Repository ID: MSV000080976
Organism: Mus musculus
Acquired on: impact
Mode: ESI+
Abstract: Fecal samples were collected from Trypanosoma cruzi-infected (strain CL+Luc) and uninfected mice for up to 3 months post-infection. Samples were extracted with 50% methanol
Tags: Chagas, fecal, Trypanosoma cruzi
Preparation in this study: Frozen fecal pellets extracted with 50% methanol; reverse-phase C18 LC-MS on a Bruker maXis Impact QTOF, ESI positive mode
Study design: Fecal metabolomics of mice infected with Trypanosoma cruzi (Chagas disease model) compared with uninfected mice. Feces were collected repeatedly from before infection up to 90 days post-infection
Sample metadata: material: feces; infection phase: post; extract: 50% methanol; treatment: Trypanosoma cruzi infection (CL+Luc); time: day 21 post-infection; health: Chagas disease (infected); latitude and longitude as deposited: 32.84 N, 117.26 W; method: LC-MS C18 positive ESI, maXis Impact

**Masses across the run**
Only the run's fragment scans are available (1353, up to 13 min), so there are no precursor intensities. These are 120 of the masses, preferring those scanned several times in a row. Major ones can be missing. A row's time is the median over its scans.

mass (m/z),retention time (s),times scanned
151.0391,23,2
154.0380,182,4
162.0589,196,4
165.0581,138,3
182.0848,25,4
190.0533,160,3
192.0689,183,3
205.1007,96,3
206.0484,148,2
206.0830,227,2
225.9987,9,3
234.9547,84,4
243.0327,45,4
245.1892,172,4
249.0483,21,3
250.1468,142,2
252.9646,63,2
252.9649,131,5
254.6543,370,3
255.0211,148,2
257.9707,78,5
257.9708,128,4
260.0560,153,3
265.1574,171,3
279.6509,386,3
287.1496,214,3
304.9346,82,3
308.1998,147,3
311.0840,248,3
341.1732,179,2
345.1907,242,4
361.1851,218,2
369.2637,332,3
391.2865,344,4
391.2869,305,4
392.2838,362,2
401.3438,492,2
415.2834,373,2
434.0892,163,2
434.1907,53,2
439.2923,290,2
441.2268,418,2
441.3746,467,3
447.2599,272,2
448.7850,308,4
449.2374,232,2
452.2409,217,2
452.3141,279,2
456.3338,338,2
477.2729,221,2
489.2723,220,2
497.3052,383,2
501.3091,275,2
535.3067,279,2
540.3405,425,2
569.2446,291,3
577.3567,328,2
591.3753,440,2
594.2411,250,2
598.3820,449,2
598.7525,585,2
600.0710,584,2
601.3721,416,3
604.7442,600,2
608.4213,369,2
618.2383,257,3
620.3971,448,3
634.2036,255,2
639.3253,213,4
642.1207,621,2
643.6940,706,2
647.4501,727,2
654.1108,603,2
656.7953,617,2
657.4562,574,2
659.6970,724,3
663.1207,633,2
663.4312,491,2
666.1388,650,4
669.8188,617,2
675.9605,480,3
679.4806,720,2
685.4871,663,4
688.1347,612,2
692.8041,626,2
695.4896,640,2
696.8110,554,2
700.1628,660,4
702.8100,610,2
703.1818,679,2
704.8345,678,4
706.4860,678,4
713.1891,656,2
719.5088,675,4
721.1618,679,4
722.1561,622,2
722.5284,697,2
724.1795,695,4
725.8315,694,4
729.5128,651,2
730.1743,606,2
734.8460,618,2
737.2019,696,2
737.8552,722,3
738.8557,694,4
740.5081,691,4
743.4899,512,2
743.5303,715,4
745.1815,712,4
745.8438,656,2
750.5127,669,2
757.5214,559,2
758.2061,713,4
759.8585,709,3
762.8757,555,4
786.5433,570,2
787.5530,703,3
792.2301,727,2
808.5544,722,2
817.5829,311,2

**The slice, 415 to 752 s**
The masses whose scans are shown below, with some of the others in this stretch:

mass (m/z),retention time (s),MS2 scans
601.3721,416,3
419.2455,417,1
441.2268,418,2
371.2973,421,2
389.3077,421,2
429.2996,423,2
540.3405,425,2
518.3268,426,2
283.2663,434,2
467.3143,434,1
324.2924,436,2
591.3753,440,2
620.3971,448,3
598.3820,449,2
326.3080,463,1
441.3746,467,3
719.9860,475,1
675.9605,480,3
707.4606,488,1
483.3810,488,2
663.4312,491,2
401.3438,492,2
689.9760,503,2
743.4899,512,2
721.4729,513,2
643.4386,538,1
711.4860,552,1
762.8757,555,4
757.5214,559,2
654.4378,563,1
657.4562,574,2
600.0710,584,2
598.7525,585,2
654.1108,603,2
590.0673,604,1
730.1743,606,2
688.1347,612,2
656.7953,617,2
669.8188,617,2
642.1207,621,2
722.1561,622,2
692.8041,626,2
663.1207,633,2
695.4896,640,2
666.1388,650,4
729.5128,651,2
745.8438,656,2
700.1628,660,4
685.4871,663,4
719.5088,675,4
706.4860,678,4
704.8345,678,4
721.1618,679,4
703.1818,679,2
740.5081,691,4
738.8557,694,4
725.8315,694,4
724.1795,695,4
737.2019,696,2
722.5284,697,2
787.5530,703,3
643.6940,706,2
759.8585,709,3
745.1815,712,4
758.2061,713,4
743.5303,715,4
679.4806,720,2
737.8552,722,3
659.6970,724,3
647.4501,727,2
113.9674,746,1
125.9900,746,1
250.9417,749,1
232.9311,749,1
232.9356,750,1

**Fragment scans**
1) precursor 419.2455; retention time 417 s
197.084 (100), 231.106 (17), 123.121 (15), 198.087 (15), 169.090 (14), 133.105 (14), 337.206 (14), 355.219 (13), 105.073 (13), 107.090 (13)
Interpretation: Tentative composition C24H35O6+. This scan alone may not settle the call. Much of the strong signal is not assigned to this ion.

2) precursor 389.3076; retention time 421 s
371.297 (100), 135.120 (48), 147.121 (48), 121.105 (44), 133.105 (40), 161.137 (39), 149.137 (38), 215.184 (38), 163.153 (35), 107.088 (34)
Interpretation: The ion is C25H41O3+. This scan alone may not settle the call. Much of the strong signal is not assigned to this ion.

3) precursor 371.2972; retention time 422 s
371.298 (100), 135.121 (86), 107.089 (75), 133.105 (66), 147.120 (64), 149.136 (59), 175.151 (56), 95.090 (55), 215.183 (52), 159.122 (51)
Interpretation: Tentative composition C25H39O2+. This scan alone may not settle the call. Much of the strong signal is not assigned to this ion.

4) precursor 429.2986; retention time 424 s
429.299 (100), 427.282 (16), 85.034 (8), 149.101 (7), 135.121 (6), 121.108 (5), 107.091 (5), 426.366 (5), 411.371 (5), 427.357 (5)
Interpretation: Tentative composition C25H42NaO4+. This scan alone may not settle the call.

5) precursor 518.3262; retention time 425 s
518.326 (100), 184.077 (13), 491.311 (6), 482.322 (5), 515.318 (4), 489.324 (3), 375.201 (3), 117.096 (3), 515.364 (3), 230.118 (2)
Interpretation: A weak lead: LPC 18:3 or its isomer PC O-18:3, C26H48NO7P, [M+H]+.

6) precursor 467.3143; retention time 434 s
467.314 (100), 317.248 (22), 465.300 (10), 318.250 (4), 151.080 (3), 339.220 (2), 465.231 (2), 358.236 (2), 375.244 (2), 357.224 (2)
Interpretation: Tentative composition C28H44NaO4+. This scan alone may not settle the call. (p = 0.78)

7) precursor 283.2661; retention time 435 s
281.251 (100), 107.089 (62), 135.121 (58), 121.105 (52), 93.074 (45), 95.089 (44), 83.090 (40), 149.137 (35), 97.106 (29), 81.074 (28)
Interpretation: Tentative composition C18H35O2+. Much of the strong signal is not assigned to this ion.

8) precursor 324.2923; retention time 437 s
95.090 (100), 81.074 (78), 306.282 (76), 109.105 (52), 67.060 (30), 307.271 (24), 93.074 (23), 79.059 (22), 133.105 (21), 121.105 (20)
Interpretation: The ion is C20H38NO2+. This scan alone may not settle the call. Much of the strong signal is not assigned to this ion.

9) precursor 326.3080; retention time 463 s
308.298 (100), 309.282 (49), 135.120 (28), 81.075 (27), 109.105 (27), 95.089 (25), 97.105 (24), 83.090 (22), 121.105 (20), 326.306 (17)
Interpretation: Tentative composition C20H40NO2+. Much of the strong signal is not assigned to this ion.

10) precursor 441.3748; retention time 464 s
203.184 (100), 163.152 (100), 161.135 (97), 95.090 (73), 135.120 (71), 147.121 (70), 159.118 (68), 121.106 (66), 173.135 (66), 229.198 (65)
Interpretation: The ion is C30H49O2+. This scan alone may not settle the call. Much of the strong signal is not assigned to this ion.

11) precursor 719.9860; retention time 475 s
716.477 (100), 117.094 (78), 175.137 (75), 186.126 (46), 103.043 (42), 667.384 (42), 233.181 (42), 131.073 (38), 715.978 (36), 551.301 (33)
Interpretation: No annotation.

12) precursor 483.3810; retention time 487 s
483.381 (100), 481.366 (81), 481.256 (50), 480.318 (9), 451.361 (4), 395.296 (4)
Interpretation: Tentative composition C30H52NaO3+. This scan alone may not settle the call.

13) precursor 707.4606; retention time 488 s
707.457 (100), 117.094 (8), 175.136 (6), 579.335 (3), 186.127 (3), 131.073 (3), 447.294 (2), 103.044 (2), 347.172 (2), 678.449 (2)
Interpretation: Tentative composition C34H68NaO13+. This scan alone may not settle the call.

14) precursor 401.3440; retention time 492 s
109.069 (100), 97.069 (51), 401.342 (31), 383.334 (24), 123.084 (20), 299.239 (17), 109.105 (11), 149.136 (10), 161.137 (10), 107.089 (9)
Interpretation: Ion C27H45O2+, likely [M+H]+ of C27H44O2; structure open. Much of the strong signal is not assigned to this ion.

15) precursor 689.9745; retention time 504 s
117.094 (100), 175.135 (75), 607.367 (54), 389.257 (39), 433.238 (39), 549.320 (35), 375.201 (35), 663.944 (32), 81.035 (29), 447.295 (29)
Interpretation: No confident match or formula.

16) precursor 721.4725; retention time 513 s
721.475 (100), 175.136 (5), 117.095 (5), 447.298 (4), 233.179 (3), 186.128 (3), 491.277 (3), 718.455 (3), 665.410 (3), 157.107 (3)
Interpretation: Precursor loses C4H8 to 665.410.

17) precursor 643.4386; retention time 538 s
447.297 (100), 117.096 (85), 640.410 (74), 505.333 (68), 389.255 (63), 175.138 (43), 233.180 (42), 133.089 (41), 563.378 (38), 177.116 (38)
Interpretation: Unassigned.

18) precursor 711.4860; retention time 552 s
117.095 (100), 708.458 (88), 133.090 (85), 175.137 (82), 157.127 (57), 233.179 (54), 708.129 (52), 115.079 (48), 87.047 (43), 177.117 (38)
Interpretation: No annotation.

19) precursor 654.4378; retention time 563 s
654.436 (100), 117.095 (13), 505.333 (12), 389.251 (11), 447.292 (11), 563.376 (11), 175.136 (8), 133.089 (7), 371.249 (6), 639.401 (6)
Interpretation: Precursor loses C3H9NO2 to 563.376.

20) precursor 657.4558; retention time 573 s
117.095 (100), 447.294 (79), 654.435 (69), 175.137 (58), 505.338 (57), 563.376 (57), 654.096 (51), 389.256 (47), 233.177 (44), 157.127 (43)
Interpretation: Tentative composition C34H66NaO10+. The call may need more than this one scan.

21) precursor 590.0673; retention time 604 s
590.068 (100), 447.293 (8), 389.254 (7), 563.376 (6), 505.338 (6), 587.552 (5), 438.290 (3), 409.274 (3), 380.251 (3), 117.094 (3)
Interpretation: Reads as inorganic or metal-containing ion. This scan alone may not settle the call. (p = 0.78)

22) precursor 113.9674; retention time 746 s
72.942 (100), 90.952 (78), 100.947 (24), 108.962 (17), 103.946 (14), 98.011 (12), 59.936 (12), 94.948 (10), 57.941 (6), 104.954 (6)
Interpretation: Reads as inorganic or metal-containing ion. (p = 0.80)

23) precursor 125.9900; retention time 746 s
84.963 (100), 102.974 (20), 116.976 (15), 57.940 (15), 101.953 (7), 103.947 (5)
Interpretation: Reads as inorganic or metal-containing ion. (p = 0.80)

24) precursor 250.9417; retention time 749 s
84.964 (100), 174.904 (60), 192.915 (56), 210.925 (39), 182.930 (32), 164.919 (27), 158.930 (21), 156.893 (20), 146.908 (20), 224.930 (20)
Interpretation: Reads as inorganic or metal-containing ion. (p = 0.80)

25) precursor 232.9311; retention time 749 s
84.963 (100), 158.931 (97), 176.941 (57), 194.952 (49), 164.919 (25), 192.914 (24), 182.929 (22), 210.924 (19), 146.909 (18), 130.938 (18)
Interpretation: Reads as inorganic or metal-containing ion. (p = 0.80)

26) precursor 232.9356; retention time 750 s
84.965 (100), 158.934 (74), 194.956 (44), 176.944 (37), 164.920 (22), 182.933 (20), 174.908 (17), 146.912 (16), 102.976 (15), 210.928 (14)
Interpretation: Reads as inorganic or metal-containing ion. (p = 0.80)

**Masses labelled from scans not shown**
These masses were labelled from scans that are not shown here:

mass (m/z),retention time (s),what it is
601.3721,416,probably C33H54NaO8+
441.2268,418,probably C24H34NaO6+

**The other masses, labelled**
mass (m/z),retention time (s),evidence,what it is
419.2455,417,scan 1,tentatively C24H35O6+ (the spectrum may be mixed)
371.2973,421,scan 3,tentatively C25H39O2+ (the spectrum may be mixed)
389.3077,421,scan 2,probably C25H41O3+ (the spectrum may be mixed)
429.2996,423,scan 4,tentatively C25H42NaO4+
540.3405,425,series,"likely a PEG-type polymer or detergent, one of a series 44.026 Da apart in neutral mass"
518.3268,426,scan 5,"tentatively LPC 18:3 or its isomer PC O-18:3, C26H48NO7P [M+H]+, though it lies in a PEG-type series"
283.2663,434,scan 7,tentatively C18H35O2+ (the spectrum may be mixed)
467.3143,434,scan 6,tentatively C28H44NaO4+
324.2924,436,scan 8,probably C20H38NO2+ (the spectrum may be mixed)
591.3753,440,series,"likely a PEG-type polymer or detergent, one of a series 44.026 Da apart in neutral mass"
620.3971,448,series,"likely a PEG-type polymer or detergent, one of a series 44.026 Da apart in neutral mass"
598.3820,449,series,"likely a PEG-type polymer or detergent, one of a series 44.026 Da apart in neutral mass"
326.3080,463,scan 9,tentatively C20H40NO2+ (the spectrum may be mixed)
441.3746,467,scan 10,probably C30H49O2+ (the spectrum may be mixed)
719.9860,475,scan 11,unknown
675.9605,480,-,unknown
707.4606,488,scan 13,"tentatively C34H68NaO13+, in a PEG-type series, so probably a contaminant"
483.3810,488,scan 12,tentatively C30H52NaO3+
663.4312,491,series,"likely a PEG-type polymer or detergent, one of a series 44.026 Da apart in neutral mass"
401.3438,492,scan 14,probably C27H44O2 [M+H]+ (the spectrum may be mixed)
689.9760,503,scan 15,unknown
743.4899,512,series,"likely a PEG-type polymer or detergent, one of a series 44.026 Da apart in neutral mass"
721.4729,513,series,"likely a PEG-type polymer or detergent, one of a series 44.026 Da apart in neutral mass"
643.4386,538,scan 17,unknown
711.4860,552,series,"likely a PEG-type polymer or detergent, one of a series 44.026 Da apart in neutral mass"
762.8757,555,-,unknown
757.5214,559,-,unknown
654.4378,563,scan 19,unknown
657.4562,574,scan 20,"tentatively C34H66NaO10+, in a PEG-type series, so probably a contaminant"
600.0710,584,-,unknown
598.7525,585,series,"likely a PEG-type polymer or detergent, one of a series 44.026 Da apart in neutral mass"
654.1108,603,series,"likely a PEG-type polymer or detergent, one of a series 44.026 Da apart in neutral mass"
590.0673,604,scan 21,probably an inorganic or metal-containing ion
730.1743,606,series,"likely a PEG-type polymer or detergent, one of a series 44.026 Da apart in neutral mass"
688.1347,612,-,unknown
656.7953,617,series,"likely a PEG-type polymer or detergent, one of a series 44.026 Da apart in neutral mass"
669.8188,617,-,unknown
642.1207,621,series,"likely a PEG-type polymer or detergent, one of a series 44.026 Da apart in neutral mass"
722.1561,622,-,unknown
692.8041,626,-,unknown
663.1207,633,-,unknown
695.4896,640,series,"likely a PEG-type polymer or detergent, one of a series 44.026 Da apart in neutral mass"
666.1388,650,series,"likely a PEG-type polymer or detergent, one of a series 44.026 Da apart in neutral mass"
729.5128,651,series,"likely a PEG-type polymer or detergent, one of a series 44.026 Da apart in neutral mass"
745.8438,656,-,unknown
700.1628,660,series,"likely a PEG-type polymer or detergent, one of a series 44.026 Da apart in neutral mass"
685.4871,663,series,"likely a PEG-type polymer or detergent, one of a series 44.026 Da apart in neutral mass"
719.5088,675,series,"likely a PEG-type polymer or detergent, one of a series 44.026 Da apart in neutral mass"
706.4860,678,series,"likely a PEG-type polymer or detergent, one of a series 44.026 Da apart in neutral mass"
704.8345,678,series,"likely a PEG-type polymer or detergent, one of a series 44.026 Da apart in neutral mass"
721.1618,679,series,"likely a PEG-type polymer or detergent, one of a series 44.026 Da apart in neutral mass"
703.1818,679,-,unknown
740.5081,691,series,"likely a PEG-type polymer or detergent, one of a series 44.026 Da apart in neutral mass"
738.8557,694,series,"likely a PEG-type polymer or detergent, one of a series 44.026 Da apart in neutral mass"
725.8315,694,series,"likely a PEG-type polymer or detergent, one of a series 44.026 Da apart in neutral mass"
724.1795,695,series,"likely a PEG-type polymer or detergent, one of a series 44.026 Da apart in neutral mass"
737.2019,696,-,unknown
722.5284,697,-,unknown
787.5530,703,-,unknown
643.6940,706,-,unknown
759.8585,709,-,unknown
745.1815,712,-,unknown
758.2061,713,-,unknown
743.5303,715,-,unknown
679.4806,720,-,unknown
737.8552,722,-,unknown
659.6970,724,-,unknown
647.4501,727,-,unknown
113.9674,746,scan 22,probably an inorganic or metal-containing ion
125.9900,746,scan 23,probably an inorganic or metal-containing ion
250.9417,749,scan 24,probably an inorganic or metal-containing ion
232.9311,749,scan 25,probably an inorganic or metal-containing ion
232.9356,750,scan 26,probably an inorganic or metal-containing ion